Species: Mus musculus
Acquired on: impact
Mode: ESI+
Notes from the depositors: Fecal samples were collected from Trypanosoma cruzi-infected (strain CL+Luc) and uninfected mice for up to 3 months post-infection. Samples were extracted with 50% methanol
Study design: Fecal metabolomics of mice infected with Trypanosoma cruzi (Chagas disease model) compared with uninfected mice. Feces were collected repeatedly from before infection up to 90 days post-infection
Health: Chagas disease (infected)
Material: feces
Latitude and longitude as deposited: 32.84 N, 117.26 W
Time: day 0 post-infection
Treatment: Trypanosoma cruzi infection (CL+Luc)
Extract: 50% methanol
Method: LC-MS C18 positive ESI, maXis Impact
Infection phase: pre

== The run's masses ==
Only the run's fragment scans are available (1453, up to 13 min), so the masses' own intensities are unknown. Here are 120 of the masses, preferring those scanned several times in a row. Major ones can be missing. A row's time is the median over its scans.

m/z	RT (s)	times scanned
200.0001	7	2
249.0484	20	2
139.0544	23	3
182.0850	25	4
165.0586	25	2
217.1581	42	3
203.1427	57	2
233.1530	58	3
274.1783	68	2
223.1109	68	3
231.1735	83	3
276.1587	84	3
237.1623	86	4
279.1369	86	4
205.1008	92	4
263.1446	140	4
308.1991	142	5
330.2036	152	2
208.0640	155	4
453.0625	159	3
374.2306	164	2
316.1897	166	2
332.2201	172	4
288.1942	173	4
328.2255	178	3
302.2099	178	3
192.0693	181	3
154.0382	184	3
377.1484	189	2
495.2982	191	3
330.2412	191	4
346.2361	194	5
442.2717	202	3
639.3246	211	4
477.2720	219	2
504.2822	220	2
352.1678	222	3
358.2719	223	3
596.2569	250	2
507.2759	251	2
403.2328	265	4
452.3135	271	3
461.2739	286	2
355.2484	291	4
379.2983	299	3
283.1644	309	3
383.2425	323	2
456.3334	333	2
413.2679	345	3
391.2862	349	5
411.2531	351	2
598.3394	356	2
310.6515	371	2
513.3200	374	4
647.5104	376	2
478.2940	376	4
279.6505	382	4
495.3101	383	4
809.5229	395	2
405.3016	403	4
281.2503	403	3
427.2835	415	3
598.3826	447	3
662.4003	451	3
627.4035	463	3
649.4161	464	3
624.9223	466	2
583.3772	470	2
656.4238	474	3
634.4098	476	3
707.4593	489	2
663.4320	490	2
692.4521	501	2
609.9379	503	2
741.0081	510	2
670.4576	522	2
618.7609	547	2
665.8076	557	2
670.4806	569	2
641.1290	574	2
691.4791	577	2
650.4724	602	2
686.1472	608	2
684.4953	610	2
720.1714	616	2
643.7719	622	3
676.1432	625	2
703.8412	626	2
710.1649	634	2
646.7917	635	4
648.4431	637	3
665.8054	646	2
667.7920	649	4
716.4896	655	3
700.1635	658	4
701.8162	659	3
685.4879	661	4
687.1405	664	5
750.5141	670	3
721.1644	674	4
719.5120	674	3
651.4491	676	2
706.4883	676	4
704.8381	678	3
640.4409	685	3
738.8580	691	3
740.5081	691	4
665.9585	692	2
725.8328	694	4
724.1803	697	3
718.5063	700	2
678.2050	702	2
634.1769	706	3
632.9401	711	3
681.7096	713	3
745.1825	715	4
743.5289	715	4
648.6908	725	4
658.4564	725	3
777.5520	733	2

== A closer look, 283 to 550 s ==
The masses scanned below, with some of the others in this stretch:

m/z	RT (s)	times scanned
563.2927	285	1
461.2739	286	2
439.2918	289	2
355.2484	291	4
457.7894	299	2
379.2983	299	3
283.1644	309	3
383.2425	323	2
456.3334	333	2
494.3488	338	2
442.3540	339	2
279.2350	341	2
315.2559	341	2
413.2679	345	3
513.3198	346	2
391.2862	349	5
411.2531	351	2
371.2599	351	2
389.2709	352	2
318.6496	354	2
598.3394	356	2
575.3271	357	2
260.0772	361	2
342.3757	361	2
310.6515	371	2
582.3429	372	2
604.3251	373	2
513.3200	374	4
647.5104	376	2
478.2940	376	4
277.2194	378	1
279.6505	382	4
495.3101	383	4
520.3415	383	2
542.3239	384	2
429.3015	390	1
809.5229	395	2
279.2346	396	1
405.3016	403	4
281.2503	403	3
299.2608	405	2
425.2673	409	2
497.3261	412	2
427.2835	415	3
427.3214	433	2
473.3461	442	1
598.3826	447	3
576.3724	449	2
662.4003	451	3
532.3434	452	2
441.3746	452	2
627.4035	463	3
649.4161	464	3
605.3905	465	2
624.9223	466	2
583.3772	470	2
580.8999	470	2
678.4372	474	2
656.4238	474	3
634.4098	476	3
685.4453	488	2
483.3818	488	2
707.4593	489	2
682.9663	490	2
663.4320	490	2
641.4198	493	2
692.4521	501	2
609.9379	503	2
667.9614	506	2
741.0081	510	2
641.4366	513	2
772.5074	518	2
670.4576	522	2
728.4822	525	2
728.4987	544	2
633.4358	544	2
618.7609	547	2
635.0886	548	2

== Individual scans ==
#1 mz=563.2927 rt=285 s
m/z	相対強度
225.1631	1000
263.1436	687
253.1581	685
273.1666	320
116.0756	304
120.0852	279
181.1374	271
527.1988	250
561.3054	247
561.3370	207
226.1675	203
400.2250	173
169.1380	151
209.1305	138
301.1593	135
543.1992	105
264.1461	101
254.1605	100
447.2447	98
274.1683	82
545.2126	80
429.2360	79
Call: Ion formula probably C28H43N4O6S+. Confidence 0.53.
Annotated peaks: 120.0852 C5H14NS+; 209.1305 C11H17N2O2+; 400.2250 C22H30N3O4+

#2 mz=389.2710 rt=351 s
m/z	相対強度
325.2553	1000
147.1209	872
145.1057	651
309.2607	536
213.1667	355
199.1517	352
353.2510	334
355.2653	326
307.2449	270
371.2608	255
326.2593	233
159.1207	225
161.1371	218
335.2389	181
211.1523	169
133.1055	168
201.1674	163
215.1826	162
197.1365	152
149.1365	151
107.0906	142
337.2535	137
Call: Ion formula probably C24H37O4+. Another ion of the same compound would help confirm this.

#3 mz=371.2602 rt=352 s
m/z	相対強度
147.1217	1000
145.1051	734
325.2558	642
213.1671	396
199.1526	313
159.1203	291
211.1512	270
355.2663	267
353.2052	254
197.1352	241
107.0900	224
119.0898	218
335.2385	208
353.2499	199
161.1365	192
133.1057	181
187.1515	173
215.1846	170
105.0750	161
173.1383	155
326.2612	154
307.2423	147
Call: Ion formula probably C24H35O3+. This scan alone may not settle the call. Much of the strong signal is not assigned to this ion.

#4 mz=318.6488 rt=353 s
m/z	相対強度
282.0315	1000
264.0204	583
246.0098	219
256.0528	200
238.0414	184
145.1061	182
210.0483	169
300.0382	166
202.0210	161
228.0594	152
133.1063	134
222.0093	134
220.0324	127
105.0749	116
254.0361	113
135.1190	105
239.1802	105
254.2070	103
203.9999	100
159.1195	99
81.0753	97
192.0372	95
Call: Unassigned.

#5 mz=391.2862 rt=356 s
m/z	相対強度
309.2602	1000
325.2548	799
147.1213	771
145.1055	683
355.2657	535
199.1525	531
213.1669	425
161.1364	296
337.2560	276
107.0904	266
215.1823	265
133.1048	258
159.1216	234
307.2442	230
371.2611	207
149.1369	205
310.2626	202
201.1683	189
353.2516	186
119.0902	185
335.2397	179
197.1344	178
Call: The ion is C24H39O4+. This scan alone may not settle the call. Much of the strong signal is not assigned to this ion.

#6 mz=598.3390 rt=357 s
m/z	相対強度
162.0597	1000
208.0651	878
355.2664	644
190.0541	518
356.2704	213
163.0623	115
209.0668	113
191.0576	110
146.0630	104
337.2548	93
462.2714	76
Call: Formula candidates: C31H52NO8S+ 0.09.

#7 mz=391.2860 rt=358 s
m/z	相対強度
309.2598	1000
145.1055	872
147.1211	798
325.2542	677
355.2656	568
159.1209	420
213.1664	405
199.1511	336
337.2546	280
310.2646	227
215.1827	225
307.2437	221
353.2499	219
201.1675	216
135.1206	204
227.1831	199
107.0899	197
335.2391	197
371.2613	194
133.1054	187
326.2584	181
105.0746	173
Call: [M+H]+ of C24H38O4; best candidate, uncertain: 12-Ketolithocholic acid, CC(CCC(=O)O)C1CCC2C3CCC4CC(O)CCC4(C)C3CC(=O)C12C. Much of the strong signal is not assigned to this ion.

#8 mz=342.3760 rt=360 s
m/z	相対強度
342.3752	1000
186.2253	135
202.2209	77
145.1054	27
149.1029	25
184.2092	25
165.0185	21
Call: The ion is C22H48NO+. This scan alone may not settle the call.

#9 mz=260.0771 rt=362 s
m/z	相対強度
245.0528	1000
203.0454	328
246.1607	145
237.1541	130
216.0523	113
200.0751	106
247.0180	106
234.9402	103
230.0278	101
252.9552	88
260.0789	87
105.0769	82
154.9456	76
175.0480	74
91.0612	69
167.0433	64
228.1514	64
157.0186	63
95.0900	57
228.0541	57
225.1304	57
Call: Ion C14H14NO2S+, likely [M+H]+ of C14H13NO2S; structure open. This scan alone may not settle the call. Confidence 0.82.
Annotated peaks: 230.0278 C12H8NO2S+ (C2H6 lost)

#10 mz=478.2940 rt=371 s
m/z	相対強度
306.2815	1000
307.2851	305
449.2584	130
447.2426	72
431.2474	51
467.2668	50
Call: Ion C23H45NO7P+, likely [M+H]+ of C23H44NO7P; structure open. Confidence 0.79. Class: Glycerophospholipids.
Annotated peaks: 306.2815 C20H36NO+
Chance of each structure for C23H44NO7P [M+H]+: 0.40 GP-NAE 18:2, CCCCCC=CCC=CCCCCCCCC(=O)NCCOP(=O)(O)OCC(O)CO; 0.05 CCCCCC=CCC=CCCCCCCCC(=O)C(CN)OP(=O)(O)OCC(O)CO; 0.55 not listed

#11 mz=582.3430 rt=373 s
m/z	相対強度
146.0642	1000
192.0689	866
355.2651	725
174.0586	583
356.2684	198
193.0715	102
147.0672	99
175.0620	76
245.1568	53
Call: The ion is C34H48NO7+. This scan alone may not settle the call. Much of the strong signal is not assigned to this ion.

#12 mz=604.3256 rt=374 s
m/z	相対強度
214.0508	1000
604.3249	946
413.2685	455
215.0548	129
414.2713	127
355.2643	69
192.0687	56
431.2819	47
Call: Ion formula probably C34H47NNaO7+. Confidence 0.64.
Chance of each structure for C34H47NO7 [M+Na]+: 0.23 CC(CCC(=O)O)C1CCC2C3C(O)CC4CC(OC(=O)CC5C(=O)Nc6ccccc65)CCC4(C)C3CC(O)C12C (in silico); 0.77 not listed

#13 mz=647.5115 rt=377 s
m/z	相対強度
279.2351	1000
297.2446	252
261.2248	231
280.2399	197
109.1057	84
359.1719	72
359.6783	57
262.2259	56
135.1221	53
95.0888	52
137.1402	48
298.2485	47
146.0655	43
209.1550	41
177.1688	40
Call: Ion formula probably C36H71O9+. Confidence 0.57.
Annotated peaks: 209.1550 C13H21O2+; 261.2248 C18H29O+; 279.2351 C18H31O2+; 297.2446 C18H33O3+

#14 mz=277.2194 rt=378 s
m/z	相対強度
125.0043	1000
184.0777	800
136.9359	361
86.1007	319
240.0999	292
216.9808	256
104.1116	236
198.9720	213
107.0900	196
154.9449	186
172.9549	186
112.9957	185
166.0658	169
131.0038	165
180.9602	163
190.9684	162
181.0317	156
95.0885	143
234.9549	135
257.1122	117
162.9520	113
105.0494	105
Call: Ion formula probably C18H29O2+. This scan alone may not settle the call. Much of the strong signal is not assigned to this ion.

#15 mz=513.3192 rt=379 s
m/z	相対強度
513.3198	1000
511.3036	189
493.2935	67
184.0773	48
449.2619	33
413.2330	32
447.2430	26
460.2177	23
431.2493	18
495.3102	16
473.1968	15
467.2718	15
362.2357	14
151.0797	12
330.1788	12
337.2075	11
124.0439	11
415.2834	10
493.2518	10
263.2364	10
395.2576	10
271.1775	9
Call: Formula candidates: C30H45N2O3S+ 0.12.

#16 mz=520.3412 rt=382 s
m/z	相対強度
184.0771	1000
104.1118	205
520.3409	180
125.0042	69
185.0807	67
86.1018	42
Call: Ion C26H51NO7P+, likely [M+H]+ of C26H50NO7P; structure open. Confidence 0.98. Class: Glycerophospholipids.
Annotated peaks: 184.0771 C12H10NO+; 520.3409 C26H51NO7P+ (precursor)

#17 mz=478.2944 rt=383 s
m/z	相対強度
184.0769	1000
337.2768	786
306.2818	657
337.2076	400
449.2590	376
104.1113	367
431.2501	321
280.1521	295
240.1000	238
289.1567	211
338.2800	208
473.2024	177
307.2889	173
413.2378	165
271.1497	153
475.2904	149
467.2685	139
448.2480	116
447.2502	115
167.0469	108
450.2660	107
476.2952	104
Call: Ion formula probably C23H45NO7P+. Confidence 0.59. Class: Glycerophospholipids.
Annotated peaks: 167.0469 C5H12O4P+; 184.0769 C12H10NO+; 240.1000 C8H19NO5P+; 271.1497 C14H24O3P+; 289.1567 C14H26O4P+; 306.2818 C20H36NO+; 337.2768 C21H37O3+; 447.2502 C22H40O7P+ (CH5N lost); 448.2480 C21H39NO7P+ (C2H6 lost); 450.2660 C21H41NO7P+ (C2H4 lost)

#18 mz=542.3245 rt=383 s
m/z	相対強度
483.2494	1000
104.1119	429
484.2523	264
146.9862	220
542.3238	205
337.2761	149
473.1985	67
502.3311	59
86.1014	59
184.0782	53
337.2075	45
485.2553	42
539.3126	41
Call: Appears at about the same time as scan 16, and together they fit one molecule, C26H50NO7P, as [M+H]+ there and [M+Na]+ here. Tentatively the lipid LPC 18:2 (C26H50NO7P, [M+Na]+). This scan alone may not settle the call. Confidence 0.66.
Annotated peaks: 146.9862 C4H4O4P+; 184.0782 C12H10NO+; 483.2494 C23H41NaO7P+ (C3H9N lost)

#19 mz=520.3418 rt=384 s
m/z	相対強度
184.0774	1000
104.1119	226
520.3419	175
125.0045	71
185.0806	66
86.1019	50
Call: Appears at about the same time as scan 18, and the two masses fit one molecule, C26H50NO7P, as [M+Na]+ there and [M+H]+ here. So this ion is probably C26H51NO7P+.
Annotated peaks: 184.0774 C12H10NO+; 520.3419 C26H51NO7P+ (precursor)

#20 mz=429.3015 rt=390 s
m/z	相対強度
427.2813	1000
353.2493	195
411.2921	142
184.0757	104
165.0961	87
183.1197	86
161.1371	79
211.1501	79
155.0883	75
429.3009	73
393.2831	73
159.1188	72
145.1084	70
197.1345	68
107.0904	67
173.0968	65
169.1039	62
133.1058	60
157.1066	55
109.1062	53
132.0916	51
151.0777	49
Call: Ion formula probably C27H41O4+. This scan alone may not settle the call.

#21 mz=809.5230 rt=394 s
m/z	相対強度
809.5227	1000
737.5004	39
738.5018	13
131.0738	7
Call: Ion formula probably C39H78NaO15+. Another ion of the same compound would help confirm this. Confidence 0.67.
Annotated peaks: 737.5004 C36H74NaO13+ (C3H4O2 lost); 809.5227 C39H78NaO15+ (precursor)

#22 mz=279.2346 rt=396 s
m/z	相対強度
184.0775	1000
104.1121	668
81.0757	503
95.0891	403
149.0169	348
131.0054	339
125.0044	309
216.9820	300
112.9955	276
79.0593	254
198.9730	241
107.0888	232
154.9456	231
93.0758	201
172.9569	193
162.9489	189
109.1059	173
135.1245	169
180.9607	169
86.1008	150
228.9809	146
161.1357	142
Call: Ion formula probably C18H31O2+. This scan alone may not settle the call. Much of the strong signal is not assigned to this ion.

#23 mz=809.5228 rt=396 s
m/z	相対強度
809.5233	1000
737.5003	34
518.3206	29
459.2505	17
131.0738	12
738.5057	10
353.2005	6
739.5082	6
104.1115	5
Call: Ion formula probably C39H78NaO15+. Another ion of the same compound would help confirm this.

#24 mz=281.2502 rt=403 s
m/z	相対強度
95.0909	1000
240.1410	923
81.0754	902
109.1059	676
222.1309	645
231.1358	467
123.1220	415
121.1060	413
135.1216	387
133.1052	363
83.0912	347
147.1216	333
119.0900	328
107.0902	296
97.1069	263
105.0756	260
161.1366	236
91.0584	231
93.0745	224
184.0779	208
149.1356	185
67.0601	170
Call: Ion formula probably C18H33O2+. Much of the strong signal is not assigned to this ion.

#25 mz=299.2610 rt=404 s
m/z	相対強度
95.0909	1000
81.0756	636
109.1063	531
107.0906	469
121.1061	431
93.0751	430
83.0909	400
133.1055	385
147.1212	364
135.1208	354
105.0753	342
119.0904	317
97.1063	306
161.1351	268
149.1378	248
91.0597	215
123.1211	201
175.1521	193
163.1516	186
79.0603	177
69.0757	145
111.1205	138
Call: The ion is C18H35O3+. This scan alone may not settle the call. Much of the strong signal is not assigned to this ion.

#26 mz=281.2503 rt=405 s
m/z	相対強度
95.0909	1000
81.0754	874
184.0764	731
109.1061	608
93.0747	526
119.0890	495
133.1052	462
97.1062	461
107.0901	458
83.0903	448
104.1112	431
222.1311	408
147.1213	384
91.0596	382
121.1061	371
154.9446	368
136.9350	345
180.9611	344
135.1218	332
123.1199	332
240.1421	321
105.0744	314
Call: No annotation.

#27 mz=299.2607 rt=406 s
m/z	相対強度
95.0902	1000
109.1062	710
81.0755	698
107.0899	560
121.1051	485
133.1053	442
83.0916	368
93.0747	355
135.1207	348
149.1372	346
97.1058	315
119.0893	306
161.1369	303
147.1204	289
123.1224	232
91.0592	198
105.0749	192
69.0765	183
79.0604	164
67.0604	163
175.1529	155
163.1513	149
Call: Ion formula probably C18H35O3+. This scan alone may not settle the call. Much of the strong signal is not assigned to this ion.

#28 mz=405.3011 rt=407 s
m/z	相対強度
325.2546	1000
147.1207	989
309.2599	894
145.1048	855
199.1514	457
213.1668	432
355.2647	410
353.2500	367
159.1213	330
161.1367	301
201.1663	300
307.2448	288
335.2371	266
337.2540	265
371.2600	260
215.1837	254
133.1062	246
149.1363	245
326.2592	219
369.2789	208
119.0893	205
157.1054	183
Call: [M+H]+ of C25H40O4; best candidate, uncertain: methyl (3alpha)-3-hydroxy-12-oxocholan-24-oate, COC(=O)CCC(C)C1CCC2C3CCC4CC(O)CCC4(C)C3CC(=O)C12C. Much of the strong signal is not assigned to this ion.

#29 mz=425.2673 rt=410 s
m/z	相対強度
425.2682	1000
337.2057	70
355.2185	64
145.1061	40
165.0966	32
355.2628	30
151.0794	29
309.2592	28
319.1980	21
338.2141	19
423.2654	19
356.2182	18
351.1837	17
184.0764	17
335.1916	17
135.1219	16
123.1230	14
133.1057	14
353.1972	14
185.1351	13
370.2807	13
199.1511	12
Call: The ion is C25H38NaO4+. Another ion of the same compound would help confirm this.

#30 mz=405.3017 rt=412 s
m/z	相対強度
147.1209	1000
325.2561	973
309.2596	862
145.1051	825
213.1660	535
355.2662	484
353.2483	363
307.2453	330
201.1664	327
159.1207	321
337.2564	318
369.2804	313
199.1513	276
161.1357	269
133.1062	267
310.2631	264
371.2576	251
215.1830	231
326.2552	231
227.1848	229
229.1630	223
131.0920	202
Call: [M+H]+ of C25H40O4; best candidate, uncertain: methyl (3alpha)-3-hydroxy-12-oxocholan-24-oate, COC(=O)CCC(C)C1CCC2C3CCC4CC(O)CCC4(C)C3CC(=O)C12C. Much of the strong signal is not assigned to this ion.

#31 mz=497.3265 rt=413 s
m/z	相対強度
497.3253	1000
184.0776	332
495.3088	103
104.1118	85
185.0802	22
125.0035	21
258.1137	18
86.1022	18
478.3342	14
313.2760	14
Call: Ion formula probably C29H46NaO5+. This scan alone may not settle the call.

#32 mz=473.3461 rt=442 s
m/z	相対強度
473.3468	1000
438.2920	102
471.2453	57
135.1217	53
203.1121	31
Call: Ion formula probably C24H50NaO7+. Another ion of the same compound would help confirm this.

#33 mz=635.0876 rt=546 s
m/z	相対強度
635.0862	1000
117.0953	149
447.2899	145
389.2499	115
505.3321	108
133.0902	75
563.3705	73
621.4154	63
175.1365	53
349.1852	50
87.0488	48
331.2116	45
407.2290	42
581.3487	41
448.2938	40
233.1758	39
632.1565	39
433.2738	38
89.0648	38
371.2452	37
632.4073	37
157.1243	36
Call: No confident match or formula.

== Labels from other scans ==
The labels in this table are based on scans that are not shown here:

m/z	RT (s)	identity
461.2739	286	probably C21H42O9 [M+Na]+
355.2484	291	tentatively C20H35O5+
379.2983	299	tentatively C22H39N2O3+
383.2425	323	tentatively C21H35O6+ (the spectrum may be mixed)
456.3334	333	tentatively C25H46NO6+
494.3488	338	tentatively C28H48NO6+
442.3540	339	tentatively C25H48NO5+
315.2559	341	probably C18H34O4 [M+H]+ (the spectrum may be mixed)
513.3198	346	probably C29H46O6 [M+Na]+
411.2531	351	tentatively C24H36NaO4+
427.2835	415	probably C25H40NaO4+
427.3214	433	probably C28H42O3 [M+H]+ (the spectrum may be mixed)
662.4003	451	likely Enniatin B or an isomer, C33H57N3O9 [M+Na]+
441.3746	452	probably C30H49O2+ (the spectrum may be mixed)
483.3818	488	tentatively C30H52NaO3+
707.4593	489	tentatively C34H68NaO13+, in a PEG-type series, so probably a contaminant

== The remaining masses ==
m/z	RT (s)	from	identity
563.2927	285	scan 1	tentatively C28H43N4O6S+
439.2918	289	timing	probably [M+H]+ of the molecule that gives 461.2739 (C21H42O9)
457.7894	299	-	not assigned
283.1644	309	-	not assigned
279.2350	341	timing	probably [M+H-2H2O]+ of the molecule that gives 315.2559 (C18H34O4)
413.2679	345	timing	probably [M+Na]+ of the molecule that gives 391.2862 (tentatively 12-Ketolithocholic acid)
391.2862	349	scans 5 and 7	tentatively 12-Ketolithocholic acid, C24H38O4 [M+H]+ (the spectrum may be mixed)
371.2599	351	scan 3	tentatively C24H35O3+ (the spectrum may be mixed)
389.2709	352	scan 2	tentatively C24H37O4+
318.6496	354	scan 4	not assigned
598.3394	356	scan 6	not assigned
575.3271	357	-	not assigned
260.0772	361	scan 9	probably C14H13NO2S [M+H]+
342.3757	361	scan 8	probably C22H48NO+
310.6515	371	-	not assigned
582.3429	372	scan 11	probably C34H48NO7+ (the spectrum may be mixed)
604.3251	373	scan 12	tentatively C34H47NNaO7+
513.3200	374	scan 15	not assigned
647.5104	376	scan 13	tentatively C36H71O9+
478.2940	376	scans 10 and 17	probably C23H44NO7P [M+H]+
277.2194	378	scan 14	tentatively C18H29O2+ (the spectrum may be mixed)
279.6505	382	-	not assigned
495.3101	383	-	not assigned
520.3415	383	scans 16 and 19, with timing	probably [M+H]+ of the molecule that gives 542.3239 (tentatively LPC 18:2)
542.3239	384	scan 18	tentatively LPC 18:2, C26H50NO7P [M+Na]+
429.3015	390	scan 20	tentatively C27H41O4+
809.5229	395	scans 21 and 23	tentatively C39H78NaO15+
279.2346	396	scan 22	tentatively C18H31O2+ (the spectrum may be mixed)
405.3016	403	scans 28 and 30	tentatively methyl (3alpha)-3-hydroxy-12-oxocholan-24-oate, C25H40O4 [M+H]+ (the spectrum may be mixed)
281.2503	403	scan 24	tentatively C18H33O2+ (the spectrum may be mixed)
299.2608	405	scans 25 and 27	probably C18H35O3+ (the spectrum may be mixed)
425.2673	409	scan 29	probably C25H38NaO4+
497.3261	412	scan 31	tentatively C29H46NaO5+
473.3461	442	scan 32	tentatively C24H50NaO7+
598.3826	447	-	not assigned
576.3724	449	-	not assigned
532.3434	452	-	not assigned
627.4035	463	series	probably an ethoxylated polymer, in a series with steps of C2H4O
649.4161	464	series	probably an ethoxylated polymer, in a series with steps of C2H4O
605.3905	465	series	probably an ethoxylated polymer, in a series with steps of C2H4O
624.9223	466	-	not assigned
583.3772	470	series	probably an ethoxylated polymer, in a series with steps of C2H4O
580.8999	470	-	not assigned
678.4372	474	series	probably an ethoxylated polymer, in a series with steps of C2H4O
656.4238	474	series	probably an ethoxylated polymer, in a series with steps of C2H4O
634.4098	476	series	probably an ethoxylated polymer, in a series with steps of C2H4O
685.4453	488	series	probably an ethoxylated polymer, in a series with steps of C2H4O
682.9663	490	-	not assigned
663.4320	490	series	probably an ethoxylated polymer, in a series with steps of C2H4O
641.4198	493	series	probably an ethoxylated polymer, in a series with steps of C2H4O
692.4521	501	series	probably an ethoxylated polymer, in a series with steps of C2H4O
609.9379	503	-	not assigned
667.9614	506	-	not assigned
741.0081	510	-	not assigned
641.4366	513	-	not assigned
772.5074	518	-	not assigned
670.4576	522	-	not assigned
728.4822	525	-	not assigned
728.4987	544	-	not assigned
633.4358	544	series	probably an ethoxylated polymer, in a series with steps of C2H4O
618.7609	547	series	probably an ethoxylated polymer, in a series with steps of C2H4O
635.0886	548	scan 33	not assigned

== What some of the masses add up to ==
- At 286 s, 2 masses probably come from one molecule, C21H42O9: 461.2739 [M+Na]+ and 439.2918 [M+H]+.
- At 341 s, 2 masses probably come from one molecule, C18H34O4: 315.2559 [M+H]+ and 279.2350 [M+H-2H2O]+.
- At 349 s, 2 masses probably come from one molecule, tentatively 12-Ketolithocholic acid (C24H38O4): 391.2862 [M+H]+ and 413.2679 [M+Na]+.
- At 384 s, 2 masses probably come from one molecule, tentatively LPC 18:2 (C26H50NO7P): 542.3239 [M+Na]+ and 520.3415 [M+H]+.